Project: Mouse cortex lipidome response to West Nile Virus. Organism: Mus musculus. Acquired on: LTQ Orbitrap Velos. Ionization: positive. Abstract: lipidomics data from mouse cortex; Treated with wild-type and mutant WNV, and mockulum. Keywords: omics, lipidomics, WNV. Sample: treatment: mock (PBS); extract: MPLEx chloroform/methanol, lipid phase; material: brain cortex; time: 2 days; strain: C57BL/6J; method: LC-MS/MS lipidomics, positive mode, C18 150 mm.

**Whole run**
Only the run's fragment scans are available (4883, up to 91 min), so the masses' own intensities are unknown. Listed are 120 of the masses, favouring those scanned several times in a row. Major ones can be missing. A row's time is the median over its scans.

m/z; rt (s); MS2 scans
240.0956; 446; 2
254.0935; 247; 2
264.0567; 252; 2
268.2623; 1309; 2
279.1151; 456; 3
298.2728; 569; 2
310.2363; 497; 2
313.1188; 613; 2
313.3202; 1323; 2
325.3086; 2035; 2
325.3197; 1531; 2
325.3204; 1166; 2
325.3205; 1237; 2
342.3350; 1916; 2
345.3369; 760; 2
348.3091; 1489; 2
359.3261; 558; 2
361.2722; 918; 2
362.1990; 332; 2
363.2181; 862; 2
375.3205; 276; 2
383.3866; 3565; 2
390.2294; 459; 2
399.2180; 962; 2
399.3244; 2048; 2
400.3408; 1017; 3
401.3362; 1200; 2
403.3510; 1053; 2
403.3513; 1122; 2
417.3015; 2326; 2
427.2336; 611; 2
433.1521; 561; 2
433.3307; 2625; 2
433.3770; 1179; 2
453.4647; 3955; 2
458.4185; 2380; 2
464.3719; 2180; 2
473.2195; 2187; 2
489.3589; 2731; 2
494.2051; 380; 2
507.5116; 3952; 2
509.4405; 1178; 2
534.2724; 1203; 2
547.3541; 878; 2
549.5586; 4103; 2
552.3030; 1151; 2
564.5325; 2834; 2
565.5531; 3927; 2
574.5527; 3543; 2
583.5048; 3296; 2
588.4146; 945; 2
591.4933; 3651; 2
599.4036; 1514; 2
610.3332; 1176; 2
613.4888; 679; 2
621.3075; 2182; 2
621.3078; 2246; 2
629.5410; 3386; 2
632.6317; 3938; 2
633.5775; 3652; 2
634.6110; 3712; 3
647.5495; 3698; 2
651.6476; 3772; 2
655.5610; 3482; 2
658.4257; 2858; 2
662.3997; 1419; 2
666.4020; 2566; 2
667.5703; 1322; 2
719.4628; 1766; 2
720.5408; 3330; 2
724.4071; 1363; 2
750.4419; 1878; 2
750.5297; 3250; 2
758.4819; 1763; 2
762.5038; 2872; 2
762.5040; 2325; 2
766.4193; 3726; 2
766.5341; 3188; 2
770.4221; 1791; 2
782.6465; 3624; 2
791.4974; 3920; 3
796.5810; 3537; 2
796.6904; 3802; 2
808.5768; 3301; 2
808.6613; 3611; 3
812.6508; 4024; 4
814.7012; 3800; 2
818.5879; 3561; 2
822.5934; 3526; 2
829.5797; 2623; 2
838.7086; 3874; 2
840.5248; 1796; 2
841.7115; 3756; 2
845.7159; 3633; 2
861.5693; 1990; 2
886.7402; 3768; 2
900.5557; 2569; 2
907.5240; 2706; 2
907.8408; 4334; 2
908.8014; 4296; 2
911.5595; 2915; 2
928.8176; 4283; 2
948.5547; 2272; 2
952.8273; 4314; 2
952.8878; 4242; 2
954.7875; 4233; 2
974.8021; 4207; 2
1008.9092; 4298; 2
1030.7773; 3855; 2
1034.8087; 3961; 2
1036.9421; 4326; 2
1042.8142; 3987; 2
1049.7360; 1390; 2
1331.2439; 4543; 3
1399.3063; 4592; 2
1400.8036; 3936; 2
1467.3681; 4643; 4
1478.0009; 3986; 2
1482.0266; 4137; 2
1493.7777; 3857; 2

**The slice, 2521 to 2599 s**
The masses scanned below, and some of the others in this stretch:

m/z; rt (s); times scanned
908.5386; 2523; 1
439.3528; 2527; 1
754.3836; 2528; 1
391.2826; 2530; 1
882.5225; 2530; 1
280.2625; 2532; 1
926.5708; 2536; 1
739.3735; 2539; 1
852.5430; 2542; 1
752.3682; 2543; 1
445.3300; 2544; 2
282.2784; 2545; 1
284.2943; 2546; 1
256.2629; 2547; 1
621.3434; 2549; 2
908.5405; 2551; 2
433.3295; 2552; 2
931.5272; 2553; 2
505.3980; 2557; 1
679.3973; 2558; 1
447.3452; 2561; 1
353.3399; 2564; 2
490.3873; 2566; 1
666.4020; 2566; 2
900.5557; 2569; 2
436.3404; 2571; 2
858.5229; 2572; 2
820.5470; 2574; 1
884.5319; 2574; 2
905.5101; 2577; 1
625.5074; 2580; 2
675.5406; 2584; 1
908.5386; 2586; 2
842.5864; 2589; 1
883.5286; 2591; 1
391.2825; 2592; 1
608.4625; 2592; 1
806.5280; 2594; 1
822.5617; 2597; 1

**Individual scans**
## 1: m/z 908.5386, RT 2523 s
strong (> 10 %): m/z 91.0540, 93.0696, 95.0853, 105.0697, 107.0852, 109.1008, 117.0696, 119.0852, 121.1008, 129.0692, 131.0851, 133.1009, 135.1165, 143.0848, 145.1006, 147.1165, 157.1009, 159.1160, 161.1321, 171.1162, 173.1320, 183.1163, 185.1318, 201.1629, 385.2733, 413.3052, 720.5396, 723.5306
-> Lipid: PS 46:12 (C52H78NO10P, [M+H]+).
Annotated peaks: 91.0540 C7H7+; 93.0696 C7H9+; 95.0853 C7H11+; 105.0697 C8H9+; 107.0852 C8H11+; 109.1008 C8H13+; 117.0696 C9H9+; 119.0852 C9H11+; 121.1008 C9H13+; 129.0692 C10H9+; 131.0851 C10H11+; 133.1009 C10H13+; 135.1165 C10H15+; 143.0848 C11H11+; 145.1006 C11H13+; 147.1165 C11H15+; 157.1009 C12H13+; 159.1160 C12H15+; 161.1321 C12H17+; 171.1162 C13H15+; 173.1320 C13H17+; 183.1163 C14H15+; 185.1318 C14H17+; 201.1629 C15H21+; 385.2733 C25H37O3+; 413.3052 C27H41O3+

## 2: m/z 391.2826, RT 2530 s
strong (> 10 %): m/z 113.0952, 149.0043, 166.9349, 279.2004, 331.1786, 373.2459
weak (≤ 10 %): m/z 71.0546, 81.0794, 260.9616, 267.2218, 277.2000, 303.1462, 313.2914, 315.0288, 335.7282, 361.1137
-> Ion formula probably C24H39O4+. Some main peaks are unassigned, so the spectrum may be mixed.

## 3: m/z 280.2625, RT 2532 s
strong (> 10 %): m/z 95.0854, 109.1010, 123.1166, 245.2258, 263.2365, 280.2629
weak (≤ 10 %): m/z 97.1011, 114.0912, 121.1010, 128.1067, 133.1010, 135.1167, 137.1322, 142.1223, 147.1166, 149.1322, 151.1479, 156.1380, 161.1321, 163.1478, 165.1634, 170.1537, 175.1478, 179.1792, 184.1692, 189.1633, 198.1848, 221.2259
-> Probably FA 18:2 amide, C18H33NO, as [M+H]+. Confidence 0.77.
Annotated peaks: 95.0854 C7H11+ loss of C11H23NO; 97.1011 C7H13+ loss of C11H21NO; 109.1010 C8H13+ loss of C10H21NO; 114.0912 C6H12NO+ loss of C12H22; 121.1010 C9H13+ loss of C9H21NO; 123.1166 C9H15+ loss of C9H19NO; 128.1067 C7H14NO+ loss of C11H20; 133.1010 C10H13+; 135.1167 C10H15+ loss of C8H19NO; 137.1322 C10H17+ loss of C8H17NO; 142.1223 C8H16NO+ loss of C10H18; 147.1166 C11H15+; 149.1322 C11H17+ loss of C7H17NO; 151.1479 C11H19+ loss of C7H15NO; 156.1380 C9H18NO+ loss of C9H16; 163.1478 C12H19+ loss of C6H15NO; 165.1634 C12H21+ loss of C6H13NO; 170.1537 C10H20NO+ loss of C8H14; 179.1792 C13H23+ loss of C5H11NO; 184.1692 C11H22NO+ loss of C7H12; 198.1848 C12H24NO+ loss of C6H10; 221.2259 C16H29+ loss of C2H5NO; 245.2258 C18H29+ loss of H2O + NH3; 263.2365 C18H31O+ loss of NH3; 280.2629 precursor

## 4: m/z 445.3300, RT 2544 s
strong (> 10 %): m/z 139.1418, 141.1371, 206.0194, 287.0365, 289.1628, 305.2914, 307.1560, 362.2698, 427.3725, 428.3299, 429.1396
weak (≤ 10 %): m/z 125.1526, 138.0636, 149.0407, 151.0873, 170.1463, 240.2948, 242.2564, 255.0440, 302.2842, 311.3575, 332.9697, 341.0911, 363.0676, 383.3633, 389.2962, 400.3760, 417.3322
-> Likely siloxane background ion. A better scan would help confirm this. Confidence 0.93.

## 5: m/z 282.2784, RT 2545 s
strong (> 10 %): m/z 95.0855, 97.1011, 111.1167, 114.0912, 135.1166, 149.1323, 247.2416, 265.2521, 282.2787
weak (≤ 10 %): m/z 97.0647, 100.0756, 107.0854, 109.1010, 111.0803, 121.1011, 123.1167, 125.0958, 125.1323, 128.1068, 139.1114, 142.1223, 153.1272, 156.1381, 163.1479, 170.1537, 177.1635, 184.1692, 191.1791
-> A weak lead: FA 18:1 amide, C18H35NO, [M+H]+. Confidence 0.53.
Annotated peaks: 95.0855 C7H11+ loss of C11H25NO; 97.0647 C6H9O+ loss of C12H27N; 97.1011 C7H13+ loss of C11H23NO; 100.0756 C5H10NO+ loss of C13H26; 107.0854 C8H11+; 109.1010 C8H13+ loss of C10H23NO; 111.0803 C7H11O+ loss of C11H25N; 111.1167 C8H15+ loss of C10H21NO; 114.0912 C6H12NO+ loss of C12H24; 121.1011 C9H13+; 123.1167 C9H15+ loss of C9H21NO; 125.0958 C8H13O+ loss of C10H23N; 125.1323 C9H17+ loss of C9H19NO; 128.1068 C7H14NO+ loss of C11H22; 135.1166 C10H15+; 139.1114 C9H15O+ loss of C9H21N; 142.1223 C8H16NO+ loss of C10H20; 149.1323 C11H17+; 153.1272 C10H17O+ loss of C8H19N; 156.1381 C9H18NO+ loss of C9H18; 170.1537 C10H20NO+ loss of C8H16; 184.1692 C11H22NO+ loss of C7H14; 247.2416 C18H31+ loss of H2O + NH3; 265.2521 C18H33O+ loss of NH3; 282.2787 precursor

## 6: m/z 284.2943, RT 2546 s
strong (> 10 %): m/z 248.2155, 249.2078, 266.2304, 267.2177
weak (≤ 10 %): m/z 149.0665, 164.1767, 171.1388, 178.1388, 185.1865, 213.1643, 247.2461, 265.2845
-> Ion formula probably C18H38NO+. Some main peaks are unassigned, so the spectrum may be mixed.

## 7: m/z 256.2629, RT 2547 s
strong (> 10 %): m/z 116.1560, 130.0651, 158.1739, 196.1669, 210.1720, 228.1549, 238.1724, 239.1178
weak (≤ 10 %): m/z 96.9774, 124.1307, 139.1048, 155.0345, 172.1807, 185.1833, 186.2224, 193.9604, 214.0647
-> Unassigned.

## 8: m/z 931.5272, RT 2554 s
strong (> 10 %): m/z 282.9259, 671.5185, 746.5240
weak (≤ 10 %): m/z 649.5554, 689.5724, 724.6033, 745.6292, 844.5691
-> Ion C49H81NaO13P+, likely [M+Na]+ of C49H81O13P; structure open. Confidence 0.92. Likely class: Glycerophospholipids. A better scan would help confirm this.
Annotated peaks: 649.5554 C44H73O3+

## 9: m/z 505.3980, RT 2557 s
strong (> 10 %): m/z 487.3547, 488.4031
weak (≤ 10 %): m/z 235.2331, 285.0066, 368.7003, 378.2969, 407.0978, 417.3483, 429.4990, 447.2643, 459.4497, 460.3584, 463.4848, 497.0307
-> Ion formula probably C30H53N2O4+. A better scan would help confirm this. Some main peaks are unassigned, so the spectrum may be mixed.

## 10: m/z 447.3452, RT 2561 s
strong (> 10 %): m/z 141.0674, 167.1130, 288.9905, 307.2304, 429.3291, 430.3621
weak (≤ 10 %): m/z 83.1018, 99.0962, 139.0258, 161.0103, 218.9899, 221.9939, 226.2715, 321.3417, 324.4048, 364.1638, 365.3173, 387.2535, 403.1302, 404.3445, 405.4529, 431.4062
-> Ion formula probably C28H47O4+. Some main peaks are unassigned, so the spectrum may be mixed.

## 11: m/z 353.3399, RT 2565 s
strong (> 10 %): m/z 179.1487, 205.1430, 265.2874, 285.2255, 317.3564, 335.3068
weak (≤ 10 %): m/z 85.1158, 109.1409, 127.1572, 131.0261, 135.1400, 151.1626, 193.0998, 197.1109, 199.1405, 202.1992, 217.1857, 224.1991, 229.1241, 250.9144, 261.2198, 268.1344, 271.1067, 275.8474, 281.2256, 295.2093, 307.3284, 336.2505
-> Composition C23H45O2+; not identified further. A better scan would help confirm this.

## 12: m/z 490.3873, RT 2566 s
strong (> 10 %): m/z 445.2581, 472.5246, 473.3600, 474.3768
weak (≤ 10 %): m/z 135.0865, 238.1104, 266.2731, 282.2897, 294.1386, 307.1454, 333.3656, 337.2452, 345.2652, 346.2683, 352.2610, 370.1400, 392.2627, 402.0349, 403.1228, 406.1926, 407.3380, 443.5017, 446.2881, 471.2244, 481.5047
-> Ion formula probably C30H52NO4+. Some main peaks are unassigned, so the spectrum may be mixed.

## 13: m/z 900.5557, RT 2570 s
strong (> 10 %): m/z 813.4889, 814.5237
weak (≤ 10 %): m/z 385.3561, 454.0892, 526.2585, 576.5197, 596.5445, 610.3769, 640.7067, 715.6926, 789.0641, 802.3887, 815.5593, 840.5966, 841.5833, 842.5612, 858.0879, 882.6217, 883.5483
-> [M+NH4]+ of PI 38:6, C47H79O13P. Another ion of the same compound would help confirm this. Confidence 0.91.
Annotated peaks: 813.4889 C43H74O12P+ loss of C4H9NO; 814.5237 C43H77NO11P+ loss of C4H6O2

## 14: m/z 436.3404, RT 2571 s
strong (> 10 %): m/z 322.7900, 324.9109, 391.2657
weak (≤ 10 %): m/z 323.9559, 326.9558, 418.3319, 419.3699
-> Ion formula probably C26H46NO4+. Some main peaks are unassigned, so the spectrum may be mixed.

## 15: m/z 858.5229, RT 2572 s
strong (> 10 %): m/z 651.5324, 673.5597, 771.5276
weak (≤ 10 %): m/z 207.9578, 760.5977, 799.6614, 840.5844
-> Composition C46H78NNaO10P+; not identified further. A better scan would help confirm this.

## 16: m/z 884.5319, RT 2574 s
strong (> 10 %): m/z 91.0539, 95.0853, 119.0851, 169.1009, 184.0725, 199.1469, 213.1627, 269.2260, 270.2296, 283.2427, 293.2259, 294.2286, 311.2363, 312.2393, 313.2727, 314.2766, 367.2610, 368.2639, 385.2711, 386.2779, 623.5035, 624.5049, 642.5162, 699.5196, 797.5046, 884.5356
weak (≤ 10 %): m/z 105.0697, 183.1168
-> Ion formula probably C46H78NO15+. Confidence 0.53.
Annotated peaks: 91.0539 C7H7+; 95.0853 C7H11+; 105.0697 C8H9+; 119.0851 C9H11+; 169.1009 C13H13+; 183.1168 C14H15+; 199.1469 C15H19+; 213.1627 C16H21+; 269.2260 C20H29+; 283.2427 C21H31+; 293.2259 C22H29+; 311.2363 C22H31O+; 313.2727 C19H37O3+; 367.2610 C25H35O2+; 368.2639 C17H38NO7+; 385.2711 C25H37O3+; 623.5035 C41H67O4+; 624.5049 C33H70NO9+; 699.5196 C43H71O7+ loss of C3H7NO8; 797.5046 C43H73O13+ loss of C3H5NO2; 884.5356 precursor

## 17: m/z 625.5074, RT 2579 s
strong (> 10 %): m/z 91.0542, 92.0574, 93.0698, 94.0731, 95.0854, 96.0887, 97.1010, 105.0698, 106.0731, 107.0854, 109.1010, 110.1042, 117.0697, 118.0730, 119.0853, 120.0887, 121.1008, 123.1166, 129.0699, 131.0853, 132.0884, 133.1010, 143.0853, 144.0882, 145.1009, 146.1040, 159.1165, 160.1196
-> Ion formula probably C41H67O4+.

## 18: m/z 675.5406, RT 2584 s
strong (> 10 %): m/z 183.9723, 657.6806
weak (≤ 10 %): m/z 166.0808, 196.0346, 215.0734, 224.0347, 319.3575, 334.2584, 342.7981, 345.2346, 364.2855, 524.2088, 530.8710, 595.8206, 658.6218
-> Ion formula probably C37H76N2O6P+. Some main peaks are unassigned, so the spectrum may be mixed.

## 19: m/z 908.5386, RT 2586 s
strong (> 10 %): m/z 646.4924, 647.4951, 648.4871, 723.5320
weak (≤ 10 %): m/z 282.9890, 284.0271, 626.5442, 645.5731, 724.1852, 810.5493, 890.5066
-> PS 46:12, C52H78NO10P, [M+H]+; phosphatidylserine by its class-specific fragments.

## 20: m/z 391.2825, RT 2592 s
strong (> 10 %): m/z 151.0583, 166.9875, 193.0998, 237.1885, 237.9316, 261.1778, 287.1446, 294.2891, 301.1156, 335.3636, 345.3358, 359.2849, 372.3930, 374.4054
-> Ion formula probably C24H39O4+. A better scan would help confirm this. Some main peaks are unassigned, so the spectrum may be mixed.

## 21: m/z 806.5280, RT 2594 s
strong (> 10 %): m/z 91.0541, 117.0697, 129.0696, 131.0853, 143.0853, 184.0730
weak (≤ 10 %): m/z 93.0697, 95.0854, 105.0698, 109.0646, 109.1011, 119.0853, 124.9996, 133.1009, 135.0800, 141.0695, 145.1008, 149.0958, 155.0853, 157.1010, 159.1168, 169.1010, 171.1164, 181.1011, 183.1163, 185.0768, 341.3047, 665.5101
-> Probably PE 40:7;O, C45H76NO9P, as [M+H]+. Confidence 0.79.
Annotated peaks: 91.0541 C7H7+; 93.0697 C7H9+; 95.0854 C7H11+; 105.0698 C8H9+; 109.0646 C7H9O+; 109.1011 C8H13+; 117.0697 C9H9+; 119.0853 C9H11+; 124.9996 C2H6O4P+; 129.0696 C10H9+; 131.0853 C10H11+; 141.0695 C11H9+; 143.0853 C11H11+; 145.1008 C11H13+; 155.0853 C12H11+; 157.1010 C12H13+; 159.1168 C12H15+; 169.1010 C13H13+; 171.1164 C13H15+; 184.0730 C5H15NO4P+; 341.3047 C21H41O3+

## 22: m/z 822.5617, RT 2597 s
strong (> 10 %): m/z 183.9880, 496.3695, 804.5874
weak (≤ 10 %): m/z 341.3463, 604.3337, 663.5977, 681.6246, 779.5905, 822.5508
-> Ion formula probably C46H81NO9P+. A better scan would help confirm this. Some main peaks are unassigned, so the spectrum may be mixed.

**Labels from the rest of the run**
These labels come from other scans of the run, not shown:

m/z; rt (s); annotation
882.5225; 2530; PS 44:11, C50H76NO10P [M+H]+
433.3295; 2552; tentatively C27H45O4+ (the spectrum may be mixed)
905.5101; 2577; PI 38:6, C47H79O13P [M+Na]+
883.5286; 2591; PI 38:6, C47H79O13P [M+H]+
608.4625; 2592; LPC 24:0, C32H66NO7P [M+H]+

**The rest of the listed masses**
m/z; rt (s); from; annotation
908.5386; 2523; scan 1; PS 46:12, C52H78NO10P [M+H]+
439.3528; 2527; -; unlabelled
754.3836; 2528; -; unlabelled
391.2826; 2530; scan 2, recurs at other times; tentatively C24H39O4+ (the spectrum may be mixed) (perhaps background, or a peak's tail)
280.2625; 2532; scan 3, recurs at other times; likely FA 18:2 amide, C18H33NO [M+H]+ (perhaps background, or a peak's tail)
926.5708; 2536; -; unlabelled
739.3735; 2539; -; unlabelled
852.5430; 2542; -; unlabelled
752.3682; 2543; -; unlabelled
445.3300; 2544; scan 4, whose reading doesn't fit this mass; unlabelled
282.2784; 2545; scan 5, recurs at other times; tentatively FA 18:1 amide, C18H35NO [M+H]+, usually a lab contaminant (perhaps background, or a peak's tail)
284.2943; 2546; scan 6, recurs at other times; tentatively C18H38NO+ (the spectrum may be mixed) (perhaps background, or a peak's tail)
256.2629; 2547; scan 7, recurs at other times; unlabelled (perhaps background, or a peak's tail)
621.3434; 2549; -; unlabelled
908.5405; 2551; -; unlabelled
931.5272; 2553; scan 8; probably C49H81O13P [M+Na]+
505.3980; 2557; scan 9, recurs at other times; tentatively C30H53N2O4+ (the spectrum may be mixed) (perhaps background, or a peak's tail)
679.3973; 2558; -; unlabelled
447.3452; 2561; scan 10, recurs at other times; tentatively C28H47O4+ (the spectrum may be mixed) (perhaps background, or a peak's tail)
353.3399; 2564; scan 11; probably C23H45O2+
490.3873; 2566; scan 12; tentatively C30H52NO4+ (the spectrum may be mixed)
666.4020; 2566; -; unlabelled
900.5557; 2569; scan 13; likely PI 38:6, C47H79O13P [M+NH4]+
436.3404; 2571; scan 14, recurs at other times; tentatively C26H46NO4+ (the spectrum may be mixed) (perhaps background, or a peak's tail)
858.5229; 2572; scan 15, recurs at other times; probably C46H78NNaO10P+ (perhaps background, or a peak's tail)
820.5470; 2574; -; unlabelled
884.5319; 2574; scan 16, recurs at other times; tentatively C46H78NO15+ (perhaps background, or a peak's tail)
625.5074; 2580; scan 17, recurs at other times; perhaps an isotope peak of C41H67O4+ (perhaps background, or a peak's tail)
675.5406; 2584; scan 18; tentatively C37H76N2O6P+ (the spectrum may be mixed)
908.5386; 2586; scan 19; PS 46:12, C52H78NO10P [M+H]+
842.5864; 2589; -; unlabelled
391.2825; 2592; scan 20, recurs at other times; tentatively C24H39O4+ (the spectrum may be mixed) (perhaps background, or a peak's tail)
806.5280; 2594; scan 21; likely PE 40:7;O, C45H76NO9P [M+H]+
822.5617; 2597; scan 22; tentatively C46H81NO9P+ (the spectrum may be mixed)